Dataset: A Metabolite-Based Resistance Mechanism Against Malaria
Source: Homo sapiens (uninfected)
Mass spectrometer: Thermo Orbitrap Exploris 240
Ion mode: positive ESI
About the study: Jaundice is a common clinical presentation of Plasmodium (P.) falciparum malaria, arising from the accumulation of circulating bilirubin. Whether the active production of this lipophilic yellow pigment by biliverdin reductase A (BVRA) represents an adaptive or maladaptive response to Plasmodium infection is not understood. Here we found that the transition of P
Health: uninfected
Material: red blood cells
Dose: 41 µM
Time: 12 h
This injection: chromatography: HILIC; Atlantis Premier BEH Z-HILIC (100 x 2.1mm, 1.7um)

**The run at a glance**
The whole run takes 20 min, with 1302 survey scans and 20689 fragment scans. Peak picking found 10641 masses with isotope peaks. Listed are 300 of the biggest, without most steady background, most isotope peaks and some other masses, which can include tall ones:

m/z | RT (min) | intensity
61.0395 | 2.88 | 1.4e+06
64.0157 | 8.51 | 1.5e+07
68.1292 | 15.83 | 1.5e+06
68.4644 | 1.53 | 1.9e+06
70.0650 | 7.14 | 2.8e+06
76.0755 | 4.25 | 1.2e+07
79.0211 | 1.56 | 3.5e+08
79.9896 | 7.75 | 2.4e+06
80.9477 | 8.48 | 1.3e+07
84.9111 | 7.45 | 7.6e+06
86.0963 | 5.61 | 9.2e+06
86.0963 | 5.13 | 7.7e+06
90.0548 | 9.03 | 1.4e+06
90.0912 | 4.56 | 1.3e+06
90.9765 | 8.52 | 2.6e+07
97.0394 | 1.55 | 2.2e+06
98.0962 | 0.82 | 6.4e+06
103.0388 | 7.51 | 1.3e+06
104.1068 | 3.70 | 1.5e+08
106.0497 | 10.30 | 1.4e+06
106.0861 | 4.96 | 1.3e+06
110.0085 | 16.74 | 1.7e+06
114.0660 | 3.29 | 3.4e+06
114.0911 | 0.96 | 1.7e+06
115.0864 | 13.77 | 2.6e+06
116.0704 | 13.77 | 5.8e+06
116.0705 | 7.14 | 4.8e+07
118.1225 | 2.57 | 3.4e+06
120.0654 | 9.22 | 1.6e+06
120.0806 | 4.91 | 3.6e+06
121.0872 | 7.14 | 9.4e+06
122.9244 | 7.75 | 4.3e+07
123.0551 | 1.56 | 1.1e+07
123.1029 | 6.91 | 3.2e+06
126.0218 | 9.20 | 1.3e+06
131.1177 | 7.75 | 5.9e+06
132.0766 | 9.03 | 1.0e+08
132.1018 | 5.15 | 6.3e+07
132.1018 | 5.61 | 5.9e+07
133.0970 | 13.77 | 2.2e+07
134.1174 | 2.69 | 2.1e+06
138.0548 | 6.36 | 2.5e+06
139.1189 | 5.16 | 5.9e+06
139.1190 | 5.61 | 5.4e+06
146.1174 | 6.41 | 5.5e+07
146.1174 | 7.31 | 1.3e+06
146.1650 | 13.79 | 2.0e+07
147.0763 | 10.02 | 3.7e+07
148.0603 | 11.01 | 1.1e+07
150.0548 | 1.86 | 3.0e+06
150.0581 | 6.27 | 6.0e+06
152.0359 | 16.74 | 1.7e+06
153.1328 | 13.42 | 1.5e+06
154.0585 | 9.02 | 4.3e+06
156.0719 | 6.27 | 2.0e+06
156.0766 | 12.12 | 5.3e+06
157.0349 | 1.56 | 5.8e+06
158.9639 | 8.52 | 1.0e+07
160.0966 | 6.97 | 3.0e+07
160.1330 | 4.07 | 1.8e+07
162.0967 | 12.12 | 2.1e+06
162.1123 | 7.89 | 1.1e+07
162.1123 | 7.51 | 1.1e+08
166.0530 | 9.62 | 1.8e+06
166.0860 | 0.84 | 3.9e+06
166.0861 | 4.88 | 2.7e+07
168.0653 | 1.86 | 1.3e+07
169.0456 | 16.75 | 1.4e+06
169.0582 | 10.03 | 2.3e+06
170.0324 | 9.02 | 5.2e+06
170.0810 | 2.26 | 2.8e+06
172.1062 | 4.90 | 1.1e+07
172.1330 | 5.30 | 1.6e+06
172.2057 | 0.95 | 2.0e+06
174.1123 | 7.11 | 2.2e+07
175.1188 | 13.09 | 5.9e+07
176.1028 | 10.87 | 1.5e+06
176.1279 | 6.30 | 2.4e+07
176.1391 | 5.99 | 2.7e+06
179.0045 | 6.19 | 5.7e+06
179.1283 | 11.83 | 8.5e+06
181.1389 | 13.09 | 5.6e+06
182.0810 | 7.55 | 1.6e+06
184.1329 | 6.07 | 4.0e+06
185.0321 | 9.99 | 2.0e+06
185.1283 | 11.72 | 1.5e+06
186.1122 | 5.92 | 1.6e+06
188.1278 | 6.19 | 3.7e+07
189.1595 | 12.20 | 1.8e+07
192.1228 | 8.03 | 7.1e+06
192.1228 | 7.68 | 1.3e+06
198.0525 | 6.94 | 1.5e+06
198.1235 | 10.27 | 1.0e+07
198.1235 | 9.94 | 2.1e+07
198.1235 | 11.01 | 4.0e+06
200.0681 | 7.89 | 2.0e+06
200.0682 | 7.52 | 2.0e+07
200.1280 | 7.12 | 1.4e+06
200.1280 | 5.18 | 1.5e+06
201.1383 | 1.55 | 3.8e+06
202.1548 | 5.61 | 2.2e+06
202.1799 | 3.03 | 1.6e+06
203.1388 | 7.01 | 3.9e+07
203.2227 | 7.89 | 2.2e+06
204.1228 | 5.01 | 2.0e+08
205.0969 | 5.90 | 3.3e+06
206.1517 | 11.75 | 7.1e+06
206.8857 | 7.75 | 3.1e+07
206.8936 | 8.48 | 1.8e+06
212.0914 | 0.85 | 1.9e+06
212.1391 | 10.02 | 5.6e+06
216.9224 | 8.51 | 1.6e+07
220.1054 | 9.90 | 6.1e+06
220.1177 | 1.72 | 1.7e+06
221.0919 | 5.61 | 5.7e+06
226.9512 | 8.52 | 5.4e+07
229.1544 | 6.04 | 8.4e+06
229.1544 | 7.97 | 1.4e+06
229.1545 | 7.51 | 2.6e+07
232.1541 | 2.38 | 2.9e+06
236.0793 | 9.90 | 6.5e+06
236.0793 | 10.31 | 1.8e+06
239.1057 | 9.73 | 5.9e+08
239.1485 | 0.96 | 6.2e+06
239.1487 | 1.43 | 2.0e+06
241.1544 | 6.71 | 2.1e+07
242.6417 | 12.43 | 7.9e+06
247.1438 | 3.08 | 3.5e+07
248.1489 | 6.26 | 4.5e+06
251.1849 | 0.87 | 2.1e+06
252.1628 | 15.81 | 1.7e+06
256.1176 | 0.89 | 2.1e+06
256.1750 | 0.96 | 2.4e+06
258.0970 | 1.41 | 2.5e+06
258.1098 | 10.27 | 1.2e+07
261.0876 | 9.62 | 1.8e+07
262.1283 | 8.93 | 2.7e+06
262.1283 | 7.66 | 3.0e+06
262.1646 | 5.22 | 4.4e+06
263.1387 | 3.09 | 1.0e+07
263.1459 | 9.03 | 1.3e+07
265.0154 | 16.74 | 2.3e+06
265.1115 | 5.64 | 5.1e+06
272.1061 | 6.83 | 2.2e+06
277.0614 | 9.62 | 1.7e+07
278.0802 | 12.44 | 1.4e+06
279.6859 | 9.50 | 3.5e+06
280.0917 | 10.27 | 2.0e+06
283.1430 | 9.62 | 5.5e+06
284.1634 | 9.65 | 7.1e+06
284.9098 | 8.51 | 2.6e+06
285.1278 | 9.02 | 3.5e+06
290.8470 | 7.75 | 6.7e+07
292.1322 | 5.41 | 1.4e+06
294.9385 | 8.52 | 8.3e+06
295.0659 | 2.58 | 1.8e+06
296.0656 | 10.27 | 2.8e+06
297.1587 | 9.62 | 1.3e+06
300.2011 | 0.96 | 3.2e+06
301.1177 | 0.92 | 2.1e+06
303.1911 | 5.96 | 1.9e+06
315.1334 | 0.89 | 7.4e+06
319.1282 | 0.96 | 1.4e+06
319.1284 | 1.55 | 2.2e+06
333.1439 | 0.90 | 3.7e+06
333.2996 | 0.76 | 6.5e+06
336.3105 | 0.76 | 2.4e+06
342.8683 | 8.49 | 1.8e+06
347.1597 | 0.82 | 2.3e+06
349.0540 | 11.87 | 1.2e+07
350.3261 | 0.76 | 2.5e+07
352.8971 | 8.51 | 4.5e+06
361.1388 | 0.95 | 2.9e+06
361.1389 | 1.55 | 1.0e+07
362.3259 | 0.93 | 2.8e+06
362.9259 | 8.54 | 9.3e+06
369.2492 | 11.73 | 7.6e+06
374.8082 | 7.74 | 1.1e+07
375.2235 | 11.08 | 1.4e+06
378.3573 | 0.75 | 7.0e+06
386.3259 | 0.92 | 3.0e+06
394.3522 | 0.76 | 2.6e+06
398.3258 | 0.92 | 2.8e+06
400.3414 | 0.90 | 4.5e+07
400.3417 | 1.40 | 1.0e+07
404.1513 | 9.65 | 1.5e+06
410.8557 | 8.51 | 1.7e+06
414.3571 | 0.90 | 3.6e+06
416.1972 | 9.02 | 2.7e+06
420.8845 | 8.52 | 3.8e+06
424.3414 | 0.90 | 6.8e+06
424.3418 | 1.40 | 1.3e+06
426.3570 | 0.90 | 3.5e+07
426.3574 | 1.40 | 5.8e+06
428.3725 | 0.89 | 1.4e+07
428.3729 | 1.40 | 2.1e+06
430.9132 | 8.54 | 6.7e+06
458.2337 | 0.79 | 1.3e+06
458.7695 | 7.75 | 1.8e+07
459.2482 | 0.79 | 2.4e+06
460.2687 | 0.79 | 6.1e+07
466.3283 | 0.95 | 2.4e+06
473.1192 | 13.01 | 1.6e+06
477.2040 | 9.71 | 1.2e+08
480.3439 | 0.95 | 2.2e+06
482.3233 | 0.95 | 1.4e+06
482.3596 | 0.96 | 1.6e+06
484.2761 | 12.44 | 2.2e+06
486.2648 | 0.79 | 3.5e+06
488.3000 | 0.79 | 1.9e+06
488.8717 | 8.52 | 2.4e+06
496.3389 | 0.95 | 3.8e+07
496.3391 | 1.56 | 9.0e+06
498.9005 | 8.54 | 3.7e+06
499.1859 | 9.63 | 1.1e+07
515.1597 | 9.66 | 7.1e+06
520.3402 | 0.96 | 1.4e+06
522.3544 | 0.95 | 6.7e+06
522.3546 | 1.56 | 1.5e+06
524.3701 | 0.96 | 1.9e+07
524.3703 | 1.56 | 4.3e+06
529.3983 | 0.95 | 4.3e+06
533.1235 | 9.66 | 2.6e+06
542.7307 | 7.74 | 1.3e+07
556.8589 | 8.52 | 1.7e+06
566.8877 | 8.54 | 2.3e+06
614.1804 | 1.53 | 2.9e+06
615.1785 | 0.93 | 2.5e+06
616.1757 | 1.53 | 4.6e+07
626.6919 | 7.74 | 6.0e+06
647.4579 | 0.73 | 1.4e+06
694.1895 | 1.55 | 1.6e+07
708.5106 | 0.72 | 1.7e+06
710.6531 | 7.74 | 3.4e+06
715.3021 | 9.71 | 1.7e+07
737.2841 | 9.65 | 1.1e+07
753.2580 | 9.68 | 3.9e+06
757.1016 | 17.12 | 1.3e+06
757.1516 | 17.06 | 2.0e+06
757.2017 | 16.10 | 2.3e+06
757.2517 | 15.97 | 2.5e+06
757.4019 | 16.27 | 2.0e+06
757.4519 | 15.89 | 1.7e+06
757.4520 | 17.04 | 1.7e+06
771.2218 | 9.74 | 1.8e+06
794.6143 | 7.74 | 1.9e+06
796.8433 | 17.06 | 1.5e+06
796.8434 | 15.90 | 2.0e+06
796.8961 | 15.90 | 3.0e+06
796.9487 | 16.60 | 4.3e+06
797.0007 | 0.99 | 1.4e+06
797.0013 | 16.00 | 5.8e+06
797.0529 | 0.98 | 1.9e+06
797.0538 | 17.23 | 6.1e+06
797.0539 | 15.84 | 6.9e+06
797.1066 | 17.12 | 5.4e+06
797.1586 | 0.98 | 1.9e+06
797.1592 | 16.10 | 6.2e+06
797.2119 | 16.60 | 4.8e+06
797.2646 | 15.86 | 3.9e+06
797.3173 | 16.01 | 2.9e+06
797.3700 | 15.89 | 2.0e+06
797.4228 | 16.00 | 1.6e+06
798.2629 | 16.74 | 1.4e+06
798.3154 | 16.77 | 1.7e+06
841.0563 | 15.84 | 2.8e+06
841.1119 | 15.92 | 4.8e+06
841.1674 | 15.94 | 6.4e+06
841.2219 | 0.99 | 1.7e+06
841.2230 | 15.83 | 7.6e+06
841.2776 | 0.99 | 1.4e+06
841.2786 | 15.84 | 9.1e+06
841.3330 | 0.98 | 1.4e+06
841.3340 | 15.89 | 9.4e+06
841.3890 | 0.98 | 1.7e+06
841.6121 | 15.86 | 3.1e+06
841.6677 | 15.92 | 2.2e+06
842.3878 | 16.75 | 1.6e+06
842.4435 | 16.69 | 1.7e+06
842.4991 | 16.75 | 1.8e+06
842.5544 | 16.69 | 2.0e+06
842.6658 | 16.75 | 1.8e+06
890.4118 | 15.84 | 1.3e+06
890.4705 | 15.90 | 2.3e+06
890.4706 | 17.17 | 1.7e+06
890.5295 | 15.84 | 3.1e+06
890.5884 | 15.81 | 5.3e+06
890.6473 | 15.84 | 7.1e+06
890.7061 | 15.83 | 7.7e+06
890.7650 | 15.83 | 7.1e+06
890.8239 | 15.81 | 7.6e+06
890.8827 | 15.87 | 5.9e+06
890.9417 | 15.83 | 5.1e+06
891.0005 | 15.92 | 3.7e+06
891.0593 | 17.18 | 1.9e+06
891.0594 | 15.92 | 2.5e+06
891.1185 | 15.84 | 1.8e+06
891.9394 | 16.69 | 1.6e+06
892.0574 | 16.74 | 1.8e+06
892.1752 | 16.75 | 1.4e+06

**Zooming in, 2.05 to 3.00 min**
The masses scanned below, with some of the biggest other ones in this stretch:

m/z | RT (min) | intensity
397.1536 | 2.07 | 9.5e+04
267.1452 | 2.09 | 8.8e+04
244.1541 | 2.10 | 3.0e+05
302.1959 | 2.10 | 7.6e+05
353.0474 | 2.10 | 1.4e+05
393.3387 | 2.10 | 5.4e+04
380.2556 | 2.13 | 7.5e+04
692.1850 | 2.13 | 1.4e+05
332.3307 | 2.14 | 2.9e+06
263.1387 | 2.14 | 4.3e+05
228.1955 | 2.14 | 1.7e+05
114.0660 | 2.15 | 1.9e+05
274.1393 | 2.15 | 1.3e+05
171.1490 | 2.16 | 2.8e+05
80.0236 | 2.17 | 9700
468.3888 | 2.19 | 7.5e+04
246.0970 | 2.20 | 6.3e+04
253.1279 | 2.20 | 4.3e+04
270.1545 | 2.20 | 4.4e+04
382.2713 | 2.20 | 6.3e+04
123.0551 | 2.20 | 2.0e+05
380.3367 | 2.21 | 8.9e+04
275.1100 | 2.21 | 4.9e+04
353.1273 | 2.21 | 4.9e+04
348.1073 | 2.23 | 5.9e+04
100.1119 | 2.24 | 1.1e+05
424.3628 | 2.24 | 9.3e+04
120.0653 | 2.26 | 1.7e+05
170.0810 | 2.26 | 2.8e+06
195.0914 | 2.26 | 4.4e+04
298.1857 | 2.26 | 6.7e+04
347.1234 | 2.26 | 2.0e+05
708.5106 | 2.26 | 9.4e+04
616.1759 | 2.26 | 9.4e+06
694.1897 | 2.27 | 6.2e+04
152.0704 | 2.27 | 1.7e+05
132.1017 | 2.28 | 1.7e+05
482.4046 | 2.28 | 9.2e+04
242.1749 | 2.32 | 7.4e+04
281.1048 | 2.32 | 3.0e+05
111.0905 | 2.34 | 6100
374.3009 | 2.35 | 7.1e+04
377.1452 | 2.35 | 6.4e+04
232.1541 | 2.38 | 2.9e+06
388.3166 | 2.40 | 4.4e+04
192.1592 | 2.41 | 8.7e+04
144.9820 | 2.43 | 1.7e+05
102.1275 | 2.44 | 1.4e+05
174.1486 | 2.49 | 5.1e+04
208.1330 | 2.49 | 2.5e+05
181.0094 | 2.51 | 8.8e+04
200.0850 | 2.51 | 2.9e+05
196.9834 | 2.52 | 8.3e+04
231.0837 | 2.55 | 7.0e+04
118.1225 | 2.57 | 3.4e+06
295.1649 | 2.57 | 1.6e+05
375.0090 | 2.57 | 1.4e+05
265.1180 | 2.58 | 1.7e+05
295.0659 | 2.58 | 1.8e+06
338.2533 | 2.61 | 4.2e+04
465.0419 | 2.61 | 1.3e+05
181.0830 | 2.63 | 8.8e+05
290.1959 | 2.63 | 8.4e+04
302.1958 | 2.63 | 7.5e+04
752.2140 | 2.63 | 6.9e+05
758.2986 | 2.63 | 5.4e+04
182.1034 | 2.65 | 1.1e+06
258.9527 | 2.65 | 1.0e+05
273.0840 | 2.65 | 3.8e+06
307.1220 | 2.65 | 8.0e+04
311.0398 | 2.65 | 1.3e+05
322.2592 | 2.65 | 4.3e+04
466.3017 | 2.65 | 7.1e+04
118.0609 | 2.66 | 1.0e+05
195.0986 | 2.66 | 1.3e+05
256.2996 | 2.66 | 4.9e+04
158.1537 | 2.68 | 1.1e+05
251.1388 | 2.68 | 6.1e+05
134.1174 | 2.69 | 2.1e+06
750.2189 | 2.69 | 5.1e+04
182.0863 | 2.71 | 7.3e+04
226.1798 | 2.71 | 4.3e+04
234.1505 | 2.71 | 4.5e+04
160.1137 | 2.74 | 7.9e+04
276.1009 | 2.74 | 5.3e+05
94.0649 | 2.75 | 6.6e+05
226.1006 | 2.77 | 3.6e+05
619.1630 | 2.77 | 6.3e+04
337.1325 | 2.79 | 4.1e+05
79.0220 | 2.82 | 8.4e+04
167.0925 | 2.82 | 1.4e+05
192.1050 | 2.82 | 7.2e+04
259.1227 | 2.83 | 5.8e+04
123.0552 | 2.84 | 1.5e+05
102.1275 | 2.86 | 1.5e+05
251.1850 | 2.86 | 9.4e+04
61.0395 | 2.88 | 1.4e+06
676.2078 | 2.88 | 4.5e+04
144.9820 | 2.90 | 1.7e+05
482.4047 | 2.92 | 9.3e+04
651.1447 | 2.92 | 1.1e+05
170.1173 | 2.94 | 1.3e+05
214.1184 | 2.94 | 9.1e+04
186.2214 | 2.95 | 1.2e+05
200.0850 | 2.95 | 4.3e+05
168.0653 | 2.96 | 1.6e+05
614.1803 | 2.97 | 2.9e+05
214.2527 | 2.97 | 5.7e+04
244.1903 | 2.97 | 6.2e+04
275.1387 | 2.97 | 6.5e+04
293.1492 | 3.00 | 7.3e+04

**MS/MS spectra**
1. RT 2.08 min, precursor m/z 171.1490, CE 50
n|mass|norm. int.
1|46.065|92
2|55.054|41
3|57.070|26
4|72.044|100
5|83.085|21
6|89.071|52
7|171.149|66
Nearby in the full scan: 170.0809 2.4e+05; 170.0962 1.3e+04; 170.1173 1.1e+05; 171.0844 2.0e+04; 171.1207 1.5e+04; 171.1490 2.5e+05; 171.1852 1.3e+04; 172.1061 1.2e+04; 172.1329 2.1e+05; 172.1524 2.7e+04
[M+H]+ of C9H18N2O: 3-Cyclohexyl-1,1-dimethylurea, CN(C)C(=O)NC1CCCCC1. (p = 0.92). Likely class: Organic carbonic acids and derivatives.
Ranked candidates for C9H18N2O [M+H]+:
- 3-Cyclohexyl-1,1-dimethylurea, CN(C)C(=O)NC1CCCCC1: 0.92
- something else: 0.08
Assigned peaks:
- 46.065 = C2H8N+
- 55.054 = C4H7+
- 57.070 = C4H9+
- 72.044 = C3H6NO+ (C6H13N lost)
- 83.085 = C6H11+ (C3H8N2O lost)
- 89.071 = C3H9N2O+ (C6H10 lost)
- 171.149 = C9H19N2O+ precursor

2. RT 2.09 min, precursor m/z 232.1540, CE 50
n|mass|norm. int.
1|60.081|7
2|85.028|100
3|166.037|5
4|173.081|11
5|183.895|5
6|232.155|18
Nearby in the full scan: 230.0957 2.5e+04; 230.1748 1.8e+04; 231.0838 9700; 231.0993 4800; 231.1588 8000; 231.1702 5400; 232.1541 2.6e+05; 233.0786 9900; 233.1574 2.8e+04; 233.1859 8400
Fragments are those of a acylcarnitine. Mass fits CAR 4:0, C11H21NO4, as [M+H]+.
Assigned peaks:
- 60.081 = C3H10N+
- 85.028 = C4H5O2+
- 173.081 = C8H13O4+ (C3H9N lost)
- 232.155 = C11H22NO4+ precursor

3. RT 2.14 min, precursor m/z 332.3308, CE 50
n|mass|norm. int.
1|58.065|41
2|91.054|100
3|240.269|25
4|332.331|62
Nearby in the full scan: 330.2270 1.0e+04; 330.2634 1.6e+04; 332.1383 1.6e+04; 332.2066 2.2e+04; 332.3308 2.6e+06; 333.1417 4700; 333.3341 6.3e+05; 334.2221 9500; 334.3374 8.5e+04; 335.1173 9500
[M]+ of C23H42N: Benzyl-dimethyl-tetradecylammonium, CCCCCCCCCCCCCC[N+](C)(C)Cc1ccccc1, or an isomer much like it. (p = 0.97).
Assigned peaks:
- 58.065 = C3H8N+
- 91.054 = C7H7+
- 240.269 = C16H34N+ (C7H8 lost)
- 332.331 = C23H42N+ precursor

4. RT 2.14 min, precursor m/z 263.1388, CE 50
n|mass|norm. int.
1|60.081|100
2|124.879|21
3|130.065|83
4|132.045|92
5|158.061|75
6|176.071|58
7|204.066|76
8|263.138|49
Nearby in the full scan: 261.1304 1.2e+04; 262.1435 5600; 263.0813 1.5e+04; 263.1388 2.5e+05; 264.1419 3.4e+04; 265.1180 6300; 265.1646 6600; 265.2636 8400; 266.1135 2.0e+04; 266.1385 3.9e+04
The ion is C14H19N2O3+. (p = 1.00).
Assigned peaks:
- 60.081 = C3H10N+
- 130.065 = C9H8N+
- 132.045 = C8H6NO+
- 158.061 = C10H8NO+
- 176.071 = C10H10NO2+ (C4H9NO lost)
- 204.066 = C11H10NO3+ (C3H9N lost)
- 263.138 = C14H19N2O3+ precursor

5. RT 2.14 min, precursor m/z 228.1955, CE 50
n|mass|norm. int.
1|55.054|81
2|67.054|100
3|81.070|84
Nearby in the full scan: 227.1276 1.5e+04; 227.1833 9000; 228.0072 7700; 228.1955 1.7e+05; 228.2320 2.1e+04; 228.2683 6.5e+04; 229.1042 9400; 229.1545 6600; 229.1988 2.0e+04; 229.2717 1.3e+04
The ion is C13H26NO2+. (p = 1.00).
Assigned peaks:
- 55.054 = C4H7+
- 67.054 = C5H7+
- 81.070 = C6H9+

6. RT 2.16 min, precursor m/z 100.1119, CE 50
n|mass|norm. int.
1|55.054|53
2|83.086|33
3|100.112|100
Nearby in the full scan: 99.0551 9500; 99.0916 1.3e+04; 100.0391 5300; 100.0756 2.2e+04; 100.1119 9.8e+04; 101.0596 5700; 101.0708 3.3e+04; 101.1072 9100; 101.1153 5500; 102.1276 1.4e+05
The ion is C6H14N+. (p = 1.00).
Assigned peaks:
- 55.054 = C4H7+ (C2H7N lost)
- 83.086 = C6H11+ (NH3 lost)
- 100.112 = C6H14N+ precursor

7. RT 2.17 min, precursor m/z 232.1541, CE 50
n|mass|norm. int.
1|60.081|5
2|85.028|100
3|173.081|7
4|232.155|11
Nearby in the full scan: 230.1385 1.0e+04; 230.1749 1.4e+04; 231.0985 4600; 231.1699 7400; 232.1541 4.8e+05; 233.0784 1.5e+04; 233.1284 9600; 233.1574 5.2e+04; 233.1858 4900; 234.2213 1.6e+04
Lipid: CAR 4:0 (C11H21NO4, [M+H]+).
Assigned peaks:
- 60.081 = C3H10N+
- 85.028 = C4H5O2+
- 173.081 = C8H13O4+ (C3H9N lost)
- 232.155 = C11H22NO4+ precursor

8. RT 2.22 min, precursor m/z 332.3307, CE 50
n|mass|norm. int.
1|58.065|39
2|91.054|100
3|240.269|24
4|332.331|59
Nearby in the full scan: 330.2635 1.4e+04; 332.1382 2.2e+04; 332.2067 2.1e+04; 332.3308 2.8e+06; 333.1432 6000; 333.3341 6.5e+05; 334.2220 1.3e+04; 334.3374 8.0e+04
[M]+ of C23H42N: Benzyl-dimethyl-tetradecylammonium, CCCCCCCCCCCCCC[N+](C)(C)Cc1ccccc1, or an isomer much like it. (p = 0.97). Likely class: Benzene and substituted derivatives.
Assigned peaks:
- 58.065 = C3H8N+
- 91.054 = C7H7+
- 240.269 = C16H34N+ (C7H8 lost)
- 332.331 = C23H42N+ precursor

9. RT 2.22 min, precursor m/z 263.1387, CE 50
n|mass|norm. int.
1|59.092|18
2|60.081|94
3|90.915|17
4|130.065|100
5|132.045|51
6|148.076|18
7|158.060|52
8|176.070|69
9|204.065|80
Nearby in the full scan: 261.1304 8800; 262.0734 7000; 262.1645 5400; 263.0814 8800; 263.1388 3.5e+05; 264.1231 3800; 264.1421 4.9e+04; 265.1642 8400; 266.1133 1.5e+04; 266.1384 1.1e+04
The ion is C14H19N2O3+. (p = 1.00).
Assigned peaks:
- 60.081 = C3H10N+
- 130.065 = C9H8N+
- 132.045 = C8H6NO+
- 148.076 = C9H10NO+
- 158.060 = C10H8NO+
- 176.070 = C10H10NO2+ (C4H9NO lost)
- 204.065 = C11H10NO3+ (C3H9N lost)

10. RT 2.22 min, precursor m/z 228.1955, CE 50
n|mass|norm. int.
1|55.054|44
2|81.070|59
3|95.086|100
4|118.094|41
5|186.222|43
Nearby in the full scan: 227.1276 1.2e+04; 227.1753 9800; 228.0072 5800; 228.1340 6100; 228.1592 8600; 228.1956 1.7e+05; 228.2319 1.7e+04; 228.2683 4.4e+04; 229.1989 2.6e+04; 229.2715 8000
The ion is C13H26NO2+. (p = 1.00).
Ranked candidates for C13H22O2 [M+NH4]+:
- Neryl propionate, CCC(=O)OCC=C(C)CCC=C(C)C: 0.35
- something else: 0.65
Assigned peaks:
- 55.054 = C4H7+
- 81.070 = C6H9+
- 95.086 = C7H11+

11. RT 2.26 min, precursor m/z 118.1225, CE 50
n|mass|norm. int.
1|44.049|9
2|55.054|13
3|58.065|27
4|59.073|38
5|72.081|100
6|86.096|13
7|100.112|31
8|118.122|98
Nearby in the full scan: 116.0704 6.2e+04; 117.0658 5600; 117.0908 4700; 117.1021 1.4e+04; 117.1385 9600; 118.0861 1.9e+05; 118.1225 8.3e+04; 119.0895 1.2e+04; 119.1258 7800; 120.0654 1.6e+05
Tentatively N,N-Diethylethanolamine, CCN(CC)CCO or a related isomer (C6H15NO, [M+H]+). (p = 0.67) The spectrum may be mixed.
Ranked candidates for C6H15NO [M+H]+:
- N,N-Diethylethanolamine, CCN(CC)CCO: 0.40
- something else: 0.60
Assigned peaks:
- 44.049 = C2H6N+ (C4H10O lost)
- 55.054 = C4H7+
- 58.065 = C3H8N+ (C3H8O lost)
- 72.081 = C4H10N+ (C2H6O lost)
- 86.096 = C5H12N+ (CH4O lost)
- 100.112 = C6H14N+ (H2O lost)
- 118.122 = C6H16NO+ precursor

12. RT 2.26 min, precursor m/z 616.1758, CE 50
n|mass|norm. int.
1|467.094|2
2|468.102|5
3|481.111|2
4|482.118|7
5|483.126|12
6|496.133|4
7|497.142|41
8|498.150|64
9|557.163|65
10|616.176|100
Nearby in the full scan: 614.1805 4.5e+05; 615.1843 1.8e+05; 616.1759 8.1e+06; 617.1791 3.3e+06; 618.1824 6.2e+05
Tentative formulas, best first: C24H36NNaO14P+ 0.27. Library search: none.

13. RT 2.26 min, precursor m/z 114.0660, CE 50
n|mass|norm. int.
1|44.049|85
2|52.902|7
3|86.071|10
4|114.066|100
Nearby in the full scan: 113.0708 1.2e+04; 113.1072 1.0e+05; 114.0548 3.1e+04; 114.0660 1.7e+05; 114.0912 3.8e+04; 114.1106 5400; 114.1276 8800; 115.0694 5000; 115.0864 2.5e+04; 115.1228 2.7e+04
C4H8N3O+; most likely C4H7N3O as [M+H]+. No structure assigned. (p = 0.84).
Ranked candidates for C4H7N3O [M+H]+:
- Creatinine, CN1CC(=O)NC1=N: 0.37
- something else: 0.63
Assigned peaks:
- 44.049 = C2H6N+ (C2H2N2O lost)
- 86.071 = C3H8N3+ (CO lost)
- 114.066 = C4H8N3O+ precursor

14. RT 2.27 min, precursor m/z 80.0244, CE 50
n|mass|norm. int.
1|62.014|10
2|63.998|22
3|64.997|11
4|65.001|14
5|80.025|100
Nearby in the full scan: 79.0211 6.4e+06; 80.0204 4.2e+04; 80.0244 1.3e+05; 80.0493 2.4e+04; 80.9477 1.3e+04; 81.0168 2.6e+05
The ion is C2H7OS+. What was isolated is the M+1 isotope of that ion.

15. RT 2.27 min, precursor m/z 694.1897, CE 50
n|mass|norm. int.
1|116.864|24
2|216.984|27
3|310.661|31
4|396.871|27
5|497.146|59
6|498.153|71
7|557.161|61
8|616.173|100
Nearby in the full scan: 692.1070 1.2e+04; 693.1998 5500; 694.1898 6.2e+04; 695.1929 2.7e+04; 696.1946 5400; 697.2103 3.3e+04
No formula scored well. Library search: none.

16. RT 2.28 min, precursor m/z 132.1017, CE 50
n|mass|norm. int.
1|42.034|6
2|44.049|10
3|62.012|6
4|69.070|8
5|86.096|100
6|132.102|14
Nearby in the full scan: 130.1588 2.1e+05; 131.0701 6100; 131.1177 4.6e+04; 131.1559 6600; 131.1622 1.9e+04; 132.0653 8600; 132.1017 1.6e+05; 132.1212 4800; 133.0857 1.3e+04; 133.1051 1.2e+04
Likely Leucine, CC(C)CC(N)C(=O)O or a close isomer (C6H13NO2, [M+H]+). (p = 0.81). Likely class: Carboxylic acids and derivatives.
Assigned peaks:
- 42.034 = C2H4N+ (C4H10O2 lost)
- 44.049 = C2H6N+ (C4H8O2 lost)
- 69.070 = C5H9+ (CH5NO2 lost)
- 86.096 = C5H12N+ (CH2O2 lost)
- 132.102 = C6H14NO2+ precursor

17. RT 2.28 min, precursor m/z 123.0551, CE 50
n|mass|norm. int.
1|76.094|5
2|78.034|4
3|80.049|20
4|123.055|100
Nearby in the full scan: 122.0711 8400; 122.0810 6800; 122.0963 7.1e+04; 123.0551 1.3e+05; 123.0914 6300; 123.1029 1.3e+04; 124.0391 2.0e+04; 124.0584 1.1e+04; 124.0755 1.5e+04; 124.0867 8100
C6H7N2O+; most likely C6H6N2O as [M+H]+. No structure assigned. (p = 0.83).
Ranked candidates for C6H6N2O [M+H]+:
- Nicotinamide, NC(=O)c1cccnc1: 0.43
- Isonicotinamide, NC(=O)c1ccncc1: 0.08
- something else: 0.49
Assigned peaks:
- 78.034 = C5H4N+ (CH3NO lost)
- 80.049 = C5H6N+ (HNCO lost)
- 123.055 = C6H7N2O+ precursor

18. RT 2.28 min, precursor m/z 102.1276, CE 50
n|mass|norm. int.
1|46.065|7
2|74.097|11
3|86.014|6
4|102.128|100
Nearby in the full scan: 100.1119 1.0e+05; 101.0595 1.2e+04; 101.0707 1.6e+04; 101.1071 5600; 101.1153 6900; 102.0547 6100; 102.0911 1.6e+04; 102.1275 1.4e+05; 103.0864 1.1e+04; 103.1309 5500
C6H16N+; most likely C6H15N as [M+H]+. No structure assigned. (p = 0.84).
Ranked candidates for C6H15N [M+H]+:
- Triethylamine, CCN(CC)CC: 0.48
- hexylamine, CCCCCCN: 0.06
- something else: 0.46
Assigned peaks:
- 46.065 = C2H8N+ (C4H8 lost)
- 74.097 = C4H12N+ (C2H4 lost)
- 102.128 = C6H16N+ precursor

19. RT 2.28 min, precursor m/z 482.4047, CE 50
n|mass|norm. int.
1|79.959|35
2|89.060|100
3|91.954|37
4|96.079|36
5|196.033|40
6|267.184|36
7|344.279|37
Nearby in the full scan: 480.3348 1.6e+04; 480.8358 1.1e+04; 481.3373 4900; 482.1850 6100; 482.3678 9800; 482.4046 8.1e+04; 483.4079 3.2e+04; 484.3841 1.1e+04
The ion is C25H56NO7+. This scan alone may not settle the call.

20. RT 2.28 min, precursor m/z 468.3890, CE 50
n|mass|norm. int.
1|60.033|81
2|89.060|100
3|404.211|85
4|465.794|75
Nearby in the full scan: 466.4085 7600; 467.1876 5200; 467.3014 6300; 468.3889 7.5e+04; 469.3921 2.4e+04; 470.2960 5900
Best ion formula, uncertain: C24H54NO7+. This scan alone may not settle the call. Some main peaks are unassigned, so the spectrum may be mixed.

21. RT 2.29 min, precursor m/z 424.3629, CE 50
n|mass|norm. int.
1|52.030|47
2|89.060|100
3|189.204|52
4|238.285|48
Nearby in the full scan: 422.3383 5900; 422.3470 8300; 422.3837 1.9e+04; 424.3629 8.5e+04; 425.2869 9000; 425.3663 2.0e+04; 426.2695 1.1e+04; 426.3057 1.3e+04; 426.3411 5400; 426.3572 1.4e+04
Tentatively Laureth-5, CCCCCCCCCCCCOCCOCCOCCOCCOCCO or a related isomer (C22H46O6, [M+NH4]+). This scan alone may not settle the call. (p = 0.55)

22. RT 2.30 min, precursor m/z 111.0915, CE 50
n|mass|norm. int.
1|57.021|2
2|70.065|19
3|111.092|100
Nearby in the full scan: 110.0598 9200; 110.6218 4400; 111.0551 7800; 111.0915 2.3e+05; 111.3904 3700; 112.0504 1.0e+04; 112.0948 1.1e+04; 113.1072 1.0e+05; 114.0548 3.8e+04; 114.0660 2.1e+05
The ion is C6H11N2+. This scan alone may not settle the call. (p = 0.97).
Assigned peaks:
- 70.065 = C4H8N+ (C2H3N lost)
- 111.092 = C6H11N2+ precursor

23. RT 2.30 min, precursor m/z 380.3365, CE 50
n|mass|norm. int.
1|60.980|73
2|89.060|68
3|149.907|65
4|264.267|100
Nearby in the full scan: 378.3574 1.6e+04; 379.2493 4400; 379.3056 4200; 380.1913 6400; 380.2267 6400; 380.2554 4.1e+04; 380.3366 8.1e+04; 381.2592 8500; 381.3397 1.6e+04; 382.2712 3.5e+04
Best ion formula, uncertain: C20H46NO5+.

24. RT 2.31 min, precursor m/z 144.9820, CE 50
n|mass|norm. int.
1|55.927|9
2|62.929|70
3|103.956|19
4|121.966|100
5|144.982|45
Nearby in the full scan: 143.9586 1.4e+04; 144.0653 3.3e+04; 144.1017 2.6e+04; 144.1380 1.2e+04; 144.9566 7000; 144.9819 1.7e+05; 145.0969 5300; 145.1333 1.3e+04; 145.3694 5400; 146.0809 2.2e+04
Reads as inorganic or metal-containing ion. (p = 0.80)

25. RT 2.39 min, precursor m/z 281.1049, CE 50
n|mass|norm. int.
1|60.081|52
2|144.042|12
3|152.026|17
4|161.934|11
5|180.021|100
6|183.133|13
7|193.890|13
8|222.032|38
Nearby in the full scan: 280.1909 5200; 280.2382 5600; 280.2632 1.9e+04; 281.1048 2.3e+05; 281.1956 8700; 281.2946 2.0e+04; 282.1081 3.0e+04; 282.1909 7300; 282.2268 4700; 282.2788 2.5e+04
The ion is C14H18ClN2O2+. (p = 1.00).
Assigned peaks:
- 60.081 = C3H10N+
- 152.026 = C8H7ClN+
- 180.021 = C9H7ClNO+
- 222.032 = C11H9ClNO2+ (C3H9N lost)

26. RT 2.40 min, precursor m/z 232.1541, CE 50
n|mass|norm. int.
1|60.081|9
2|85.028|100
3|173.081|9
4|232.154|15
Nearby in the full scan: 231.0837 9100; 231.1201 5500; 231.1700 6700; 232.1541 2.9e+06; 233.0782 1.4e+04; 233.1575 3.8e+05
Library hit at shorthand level: CAR 4:0 | C11H22NO4 | [M]+.
Assigned peaks:
- 60.081 = C3H10N+
- 85.028 = C4H5O2+
- 173.081 = C8H13O4+ (C3H9N lost)
- 232.154 = C11H22NO4+ precursor

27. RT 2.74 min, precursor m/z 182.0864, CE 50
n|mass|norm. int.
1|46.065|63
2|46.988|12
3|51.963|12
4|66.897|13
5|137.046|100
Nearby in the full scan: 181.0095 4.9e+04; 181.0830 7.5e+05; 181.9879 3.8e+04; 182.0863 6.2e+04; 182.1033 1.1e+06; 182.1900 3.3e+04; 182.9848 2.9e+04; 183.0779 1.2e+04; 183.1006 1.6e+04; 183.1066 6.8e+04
Fragments with one fitting formula: 46.065 C2H8N+. No formula scored well. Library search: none. The spectrum may be mixed.

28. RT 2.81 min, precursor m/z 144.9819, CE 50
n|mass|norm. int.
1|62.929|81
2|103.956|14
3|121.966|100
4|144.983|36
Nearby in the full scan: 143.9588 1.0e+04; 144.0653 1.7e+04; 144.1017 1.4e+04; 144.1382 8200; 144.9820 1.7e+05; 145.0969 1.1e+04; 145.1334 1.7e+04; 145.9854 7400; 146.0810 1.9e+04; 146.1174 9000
Reads as inorganic or metal-containing ion. (p = 0.80)

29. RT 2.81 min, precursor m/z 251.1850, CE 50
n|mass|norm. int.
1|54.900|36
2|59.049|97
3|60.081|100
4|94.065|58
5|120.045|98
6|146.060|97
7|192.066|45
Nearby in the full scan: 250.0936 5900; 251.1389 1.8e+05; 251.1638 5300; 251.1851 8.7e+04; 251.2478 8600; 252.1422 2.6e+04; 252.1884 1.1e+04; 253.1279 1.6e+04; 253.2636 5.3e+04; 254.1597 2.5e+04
The ion is C12H27O5+. This scan alone may not settle the call. Some main peaks are unassigned, so the spectrum may be mixed. The spectrum may be mixed.

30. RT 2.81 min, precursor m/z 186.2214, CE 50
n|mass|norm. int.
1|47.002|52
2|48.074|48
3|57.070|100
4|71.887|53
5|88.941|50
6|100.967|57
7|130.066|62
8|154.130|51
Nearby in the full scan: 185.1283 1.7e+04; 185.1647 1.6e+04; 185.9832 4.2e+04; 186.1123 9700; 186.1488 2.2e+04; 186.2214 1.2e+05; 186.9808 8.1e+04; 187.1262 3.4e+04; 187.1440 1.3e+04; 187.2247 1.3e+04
Best ion formula, uncertain: C12H28N+. Some main peaks are unassigned, so the spectrum may be mixed.

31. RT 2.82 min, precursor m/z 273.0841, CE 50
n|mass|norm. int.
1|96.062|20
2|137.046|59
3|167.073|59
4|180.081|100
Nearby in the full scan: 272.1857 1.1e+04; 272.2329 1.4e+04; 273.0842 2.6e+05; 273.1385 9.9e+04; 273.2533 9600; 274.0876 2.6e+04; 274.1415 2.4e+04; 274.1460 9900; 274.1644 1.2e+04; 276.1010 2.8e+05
Best ion formula, uncertain: C10H9N8O2+. This scan alone may not settle the call. Some main peaks are unassigned, so the spectrum may be mixed.

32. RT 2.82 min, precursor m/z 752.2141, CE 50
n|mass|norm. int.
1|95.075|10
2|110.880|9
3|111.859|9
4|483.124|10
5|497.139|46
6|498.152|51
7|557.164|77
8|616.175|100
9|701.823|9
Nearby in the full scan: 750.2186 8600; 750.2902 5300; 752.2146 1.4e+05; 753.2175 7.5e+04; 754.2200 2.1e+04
Tentative formulas, best first: C32H38N3O18+ 0.46. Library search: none.

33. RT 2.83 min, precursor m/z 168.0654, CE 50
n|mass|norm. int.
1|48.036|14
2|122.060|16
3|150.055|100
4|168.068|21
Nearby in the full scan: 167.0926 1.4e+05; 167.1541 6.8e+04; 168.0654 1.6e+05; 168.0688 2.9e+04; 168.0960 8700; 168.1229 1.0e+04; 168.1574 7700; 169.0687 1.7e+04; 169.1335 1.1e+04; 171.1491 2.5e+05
C8H10NO3+; most likely C8H9NO3 as [M+H]+. No structure assigned. (p = 0.77).
Ranked candidates for C8H9NO3 [M+H]+:
- Pyridoxal, Cc1ncc(CO)c(C=O)c1O: 0.15
- something else: 0.85
Assigned peaks:
- 122.060 = C7H8NO+ (CH2O2 lost)
- 150.055 = C8H8NO2+ (H2O lost)

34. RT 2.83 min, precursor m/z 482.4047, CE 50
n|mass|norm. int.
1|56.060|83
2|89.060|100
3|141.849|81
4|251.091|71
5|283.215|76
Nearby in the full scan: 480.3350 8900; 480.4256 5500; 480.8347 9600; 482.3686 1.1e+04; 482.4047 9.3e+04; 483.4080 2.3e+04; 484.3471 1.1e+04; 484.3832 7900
Best ion formula, uncertain: C25H56NO7+. This scan alone may not settle the call. Some main peaks are unassigned, so the spectrum may be mixed.

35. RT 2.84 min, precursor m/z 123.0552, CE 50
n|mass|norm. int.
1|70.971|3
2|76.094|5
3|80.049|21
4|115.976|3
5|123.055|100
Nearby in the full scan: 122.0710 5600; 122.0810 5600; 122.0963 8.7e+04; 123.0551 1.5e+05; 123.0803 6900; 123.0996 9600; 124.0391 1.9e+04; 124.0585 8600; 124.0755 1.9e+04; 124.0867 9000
C6H7N2O+; most likely C6H6N2O as [M+H]+. No structure assigned. (p = 0.86).
Ranked candidates for C6H6N2O [M+H]+:
- Nicotinamide, NC(=O)c1cccnc1: 0.43
- Isonicotinamide, NC(=O)c1ccncc1: 0.08
- 4H-pyrrolo[1,2-e][1,2,5]oxadiazine, C1=NOc2cccn2C1: 0.04
- something else: 0.45
Assigned peaks:
- 80.049 = C5H6N+ (HNCO lost)
- 123.055 = C6H7N2O+ precursor

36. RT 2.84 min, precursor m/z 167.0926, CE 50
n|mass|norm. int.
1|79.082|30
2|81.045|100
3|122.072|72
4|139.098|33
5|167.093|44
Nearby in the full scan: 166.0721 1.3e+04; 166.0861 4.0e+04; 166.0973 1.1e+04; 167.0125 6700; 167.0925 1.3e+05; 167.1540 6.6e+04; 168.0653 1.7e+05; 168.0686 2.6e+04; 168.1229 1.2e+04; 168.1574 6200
[M+H]+ of C7H10N4O; best candidate, uncertain: 4-amino-5-formamidomethyl-2-methylpyrimidine, Cc1ncc(CNC=O)c(N)n1. (p = 0.64).
Ranked candidates for C7H10N4O [M+H]+:
- 4-amino-5-formamidomethyl-2-methylpyrimidine, Cc1ncc(CNC=O)c(N)n1: 0.64
- something else: 0.36
Assigned peaks:
- 81.045 = C4H5N2+ (C3H6N2O lost)
- 122.072 = C6H8N3+ (CH3NO lost)
- 139.098 = C6H11N4+ (CO lost)
- 167.093 = C7H11N4O+ precursor

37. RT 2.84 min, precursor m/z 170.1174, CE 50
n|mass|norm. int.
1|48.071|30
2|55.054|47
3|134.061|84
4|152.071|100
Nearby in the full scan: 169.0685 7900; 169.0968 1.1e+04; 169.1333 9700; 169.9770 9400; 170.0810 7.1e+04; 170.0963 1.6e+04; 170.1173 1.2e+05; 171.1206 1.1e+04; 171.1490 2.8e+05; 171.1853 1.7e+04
Best ion formula, uncertain: C9H16NO2+. Some main peaks are unassigned, so the spectrum may be mixed.

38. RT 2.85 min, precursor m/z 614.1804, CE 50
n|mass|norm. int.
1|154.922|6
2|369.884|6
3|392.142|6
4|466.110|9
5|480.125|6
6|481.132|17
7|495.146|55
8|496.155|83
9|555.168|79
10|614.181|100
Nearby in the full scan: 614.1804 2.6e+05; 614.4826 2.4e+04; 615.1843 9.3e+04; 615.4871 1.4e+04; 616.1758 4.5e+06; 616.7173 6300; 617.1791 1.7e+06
No formula scored well. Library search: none.

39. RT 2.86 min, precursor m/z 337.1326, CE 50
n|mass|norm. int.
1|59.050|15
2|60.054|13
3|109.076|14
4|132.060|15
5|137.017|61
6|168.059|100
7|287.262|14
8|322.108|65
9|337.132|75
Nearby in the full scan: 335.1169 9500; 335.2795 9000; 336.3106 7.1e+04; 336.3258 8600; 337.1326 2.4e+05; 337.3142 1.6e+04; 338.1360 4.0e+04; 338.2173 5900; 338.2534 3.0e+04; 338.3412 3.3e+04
Best ion formula, uncertain: C15H21N4O3S+. (p = 0.69).
Assigned peaks:
- 59.050 = C3H7O+
- 109.076 = C6H9N2+
- 132.060 = C4H10N3S+
- 137.017 = C6H5N2S+
- 168.059 = C7H10N3S+
- 322.108 = C14H18N4O3S+•
- 337.132 = C15H21N4O3S+ precursor

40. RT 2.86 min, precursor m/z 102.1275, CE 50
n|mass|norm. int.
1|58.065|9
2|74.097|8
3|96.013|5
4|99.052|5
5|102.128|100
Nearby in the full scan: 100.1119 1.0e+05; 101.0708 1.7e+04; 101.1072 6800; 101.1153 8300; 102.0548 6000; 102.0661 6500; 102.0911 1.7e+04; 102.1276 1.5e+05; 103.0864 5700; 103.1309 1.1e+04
C6H16N+; most likely C6H15N as [M+H]+. No structure assigned. (p = 0.83). Likely class: Organonitrogen compounds.
Ranked candidates for C6H15N [M+H]+:
- Triethylamine, CCN(CC)CC: 0.41
- hexylamine, CCCCCCN: 0.28
- 1,3-Dimethylbutylamine, CC(C)CC(C)N: 0.06
- something else: 0.25
Assigned peaks:
- 58.065 = C3H8N+ (C3H8 lost)
- 74.097 = C4H12N+ (C2H4 lost)
- 102.128 = C6H16N+ precursor

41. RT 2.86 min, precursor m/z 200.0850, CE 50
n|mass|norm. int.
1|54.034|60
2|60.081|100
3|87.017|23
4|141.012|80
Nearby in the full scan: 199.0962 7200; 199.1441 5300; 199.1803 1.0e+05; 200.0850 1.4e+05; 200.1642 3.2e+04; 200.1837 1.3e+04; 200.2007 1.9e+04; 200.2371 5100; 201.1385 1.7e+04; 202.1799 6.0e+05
Best ion formula, uncertain: C8H14N3OS+. (p = 0.89).
Assigned peaks:
- 54.034 = C3H4N+
- 60.081 = C3H10N+
- 141.012 = C5H5N2OS+ (C3H9N lost)

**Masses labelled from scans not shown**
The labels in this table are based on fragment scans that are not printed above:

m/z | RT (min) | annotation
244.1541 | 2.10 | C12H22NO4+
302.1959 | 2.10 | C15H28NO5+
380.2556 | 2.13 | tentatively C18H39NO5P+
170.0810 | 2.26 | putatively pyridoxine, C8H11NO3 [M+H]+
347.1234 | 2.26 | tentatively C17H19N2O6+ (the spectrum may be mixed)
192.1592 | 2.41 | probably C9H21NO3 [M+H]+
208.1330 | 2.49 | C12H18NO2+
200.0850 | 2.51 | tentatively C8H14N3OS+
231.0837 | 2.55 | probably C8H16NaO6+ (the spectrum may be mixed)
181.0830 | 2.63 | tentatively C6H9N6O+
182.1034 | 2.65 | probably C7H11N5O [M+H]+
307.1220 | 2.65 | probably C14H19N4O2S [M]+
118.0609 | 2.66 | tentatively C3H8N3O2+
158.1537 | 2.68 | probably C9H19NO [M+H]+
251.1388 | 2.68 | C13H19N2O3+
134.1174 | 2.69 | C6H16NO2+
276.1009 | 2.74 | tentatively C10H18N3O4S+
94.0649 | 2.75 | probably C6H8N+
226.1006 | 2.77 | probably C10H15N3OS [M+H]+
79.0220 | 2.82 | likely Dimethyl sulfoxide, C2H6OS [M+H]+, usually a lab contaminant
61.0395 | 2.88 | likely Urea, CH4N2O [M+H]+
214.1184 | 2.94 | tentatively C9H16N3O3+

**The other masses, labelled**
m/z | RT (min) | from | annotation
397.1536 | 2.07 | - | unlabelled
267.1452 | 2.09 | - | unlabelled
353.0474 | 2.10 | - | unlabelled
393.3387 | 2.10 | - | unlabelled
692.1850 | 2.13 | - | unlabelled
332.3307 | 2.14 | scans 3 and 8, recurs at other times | Benzyl-dimethyl-tetradecylammonium or an isomer, C23H42N [M]+, usually a lab contaminant (perhaps background, or a peak's tail)
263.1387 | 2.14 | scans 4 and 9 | C14H19N2O3+
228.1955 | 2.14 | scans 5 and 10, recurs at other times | C13H26NO2+ (perhaps background, or a peak's tail)
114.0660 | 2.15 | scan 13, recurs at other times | probably C4H7N3O [M+H]+ (perhaps background, or a peak's tail)
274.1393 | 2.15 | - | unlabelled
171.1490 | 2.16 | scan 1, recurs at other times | 3-Cyclohexyl-1,1-dimethylurea, C9H18N2O [M+H]+ (perhaps background, or a peak's tail)
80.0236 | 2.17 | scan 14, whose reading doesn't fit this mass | unlabelled
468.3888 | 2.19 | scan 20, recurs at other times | tentatively C24H54NO7+ (the spectrum may be mixed) (perhaps background, or a peak's tail)
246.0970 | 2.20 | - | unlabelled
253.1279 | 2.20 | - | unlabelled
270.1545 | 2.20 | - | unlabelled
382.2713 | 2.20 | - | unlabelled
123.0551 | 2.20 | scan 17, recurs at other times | probably C6H6N2O [M+H]+ (perhaps background, or a peak's tail)
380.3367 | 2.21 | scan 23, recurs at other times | tentatively C20H46NO5+ (perhaps background, or a peak's tail)
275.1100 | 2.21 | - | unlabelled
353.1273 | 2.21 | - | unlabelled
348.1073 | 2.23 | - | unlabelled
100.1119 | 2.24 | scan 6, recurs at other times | C6H14N+ (perhaps background, or a peak's tail)
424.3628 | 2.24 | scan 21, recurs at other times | tentatively Laureth-5 or an isomer, C22H46O6 [M+NH4]+, usually a lab contaminant (perhaps background, or a peak's tail)
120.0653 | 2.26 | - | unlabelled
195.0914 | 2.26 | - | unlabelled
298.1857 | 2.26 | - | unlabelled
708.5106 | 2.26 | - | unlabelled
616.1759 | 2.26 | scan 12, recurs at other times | unlabelled (perhaps background, or a peak's tail)
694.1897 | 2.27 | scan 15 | unlabelled
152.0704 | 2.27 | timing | probably [M+H-H2O]+ of the molecule that gives 170.0810 (putatively pyridoxine)
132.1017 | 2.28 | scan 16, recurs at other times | likely Leucine or an isomer, C6H13NO2 [M+H]+ (perhaps background, or a peak's tail)
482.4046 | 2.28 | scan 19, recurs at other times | probably C25H56NO7+ (perhaps background, or a peak's tail)
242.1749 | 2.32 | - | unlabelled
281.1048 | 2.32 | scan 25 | C14H18ClN2O2+
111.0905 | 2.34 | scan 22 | probably C6H11N2+
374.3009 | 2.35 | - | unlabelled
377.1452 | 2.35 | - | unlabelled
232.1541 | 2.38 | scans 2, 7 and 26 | CAR 4:0, C11H21NO4 [M+H]+
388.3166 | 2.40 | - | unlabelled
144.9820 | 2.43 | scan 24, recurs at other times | probably an inorganic or metal-containing ion (perhaps background, or a peak's tail)
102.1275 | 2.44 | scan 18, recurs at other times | probably C6H15N [M+H]+ (perhaps background, or a peak's tail)
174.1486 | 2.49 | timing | probably [M+H-H2O]+ of the molecule that gives 192.1592 (C9H21NO3)
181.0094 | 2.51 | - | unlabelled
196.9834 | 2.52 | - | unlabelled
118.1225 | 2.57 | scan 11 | tentatively N,N-Diethylethanolamine or an isomer, C6H15NO [M+H]+ (the spectrum may be mixed), usually a lab contaminant
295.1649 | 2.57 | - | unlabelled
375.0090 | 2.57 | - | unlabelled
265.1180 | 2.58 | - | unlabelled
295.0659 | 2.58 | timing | probably [M+Na]+ of the molecule that gives 273.0840 (tentatively C10H8N8O2)
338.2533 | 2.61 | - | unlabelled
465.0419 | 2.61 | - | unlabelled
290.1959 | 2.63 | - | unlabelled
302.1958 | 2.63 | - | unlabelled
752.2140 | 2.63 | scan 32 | unlabelled
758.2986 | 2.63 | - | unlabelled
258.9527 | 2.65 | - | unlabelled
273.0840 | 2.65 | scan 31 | tentatively C10H9N8O2+ (the spectrum may be mixed), which with 295.0659 and 311.0398 fits [M+H]+ of C10H8N8O2
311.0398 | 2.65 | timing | probably [M+K]+ of the molecule that gives 273.0840 (tentatively C10H8N8O2)
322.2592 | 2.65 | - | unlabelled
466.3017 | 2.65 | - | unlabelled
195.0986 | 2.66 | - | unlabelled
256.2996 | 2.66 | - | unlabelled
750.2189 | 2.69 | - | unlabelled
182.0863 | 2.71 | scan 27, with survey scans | probably an isotope peak of 181.0830
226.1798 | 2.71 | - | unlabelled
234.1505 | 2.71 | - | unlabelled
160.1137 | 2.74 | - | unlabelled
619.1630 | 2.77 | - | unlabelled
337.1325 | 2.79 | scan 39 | tentatively C15H21N4O3S+
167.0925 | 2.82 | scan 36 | tentatively 4-amino-5-formamidomethyl-2-methylpyrimidine, C7H10N4O [M+H]+
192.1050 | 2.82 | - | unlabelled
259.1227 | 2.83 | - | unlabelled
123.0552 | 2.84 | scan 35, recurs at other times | probably C6H6N2O [M+H]+ (perhaps background, or a peak's tail)
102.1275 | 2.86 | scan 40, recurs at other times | probably C6H15N [M+H]+ (perhaps background, or a peak's tail)
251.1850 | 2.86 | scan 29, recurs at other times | probably C12H27O5+ (the spectrum may be mixed) (perhaps background, or a peak's tail)
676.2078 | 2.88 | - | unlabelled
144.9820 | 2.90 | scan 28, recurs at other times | probably an inorganic or metal-containing ion (perhaps background, or a peak's tail)
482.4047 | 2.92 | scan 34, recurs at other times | tentatively C25H56NO7+ (the spectrum may be mixed) (perhaps background, or a peak's tail)
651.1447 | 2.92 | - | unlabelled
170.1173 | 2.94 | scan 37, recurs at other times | tentatively C9H16NO2+ (the spectrum may be mixed) (perhaps background, or a peak's tail)
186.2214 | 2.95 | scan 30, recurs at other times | tentatively C12H28N+ (the spectrum may be mixed) (perhaps background, or a peak's tail)
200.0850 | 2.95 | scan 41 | tentatively C8H14N3OS+
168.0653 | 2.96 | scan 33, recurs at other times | probably C8H9NO3 [M+H]+ (perhaps background, or a peak's tail)
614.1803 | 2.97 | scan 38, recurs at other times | unlabelled (perhaps background, or a peak's tail)
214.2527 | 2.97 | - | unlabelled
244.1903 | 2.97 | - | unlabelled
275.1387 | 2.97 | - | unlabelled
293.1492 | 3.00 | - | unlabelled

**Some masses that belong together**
- At 2.26 min, 2 masses probably come from one molecule, putatively pyridoxine (C8H11NO3): 170.0810 [M+H]+ and 152.0704 [M+H-H2O]+.
- At 2.41 min, 2 masses probably come from one molecule, C9H21NO3: 192.1592 [M+H]+ and 174.1486 [M+H-H2O]+.
- At 2.65 min, 3 masses probably come from one molecule, C10H8N8O2: 273.0840 [M+H]+, 295.0659 [M+Na]+ and 311.0398 [M+K]+.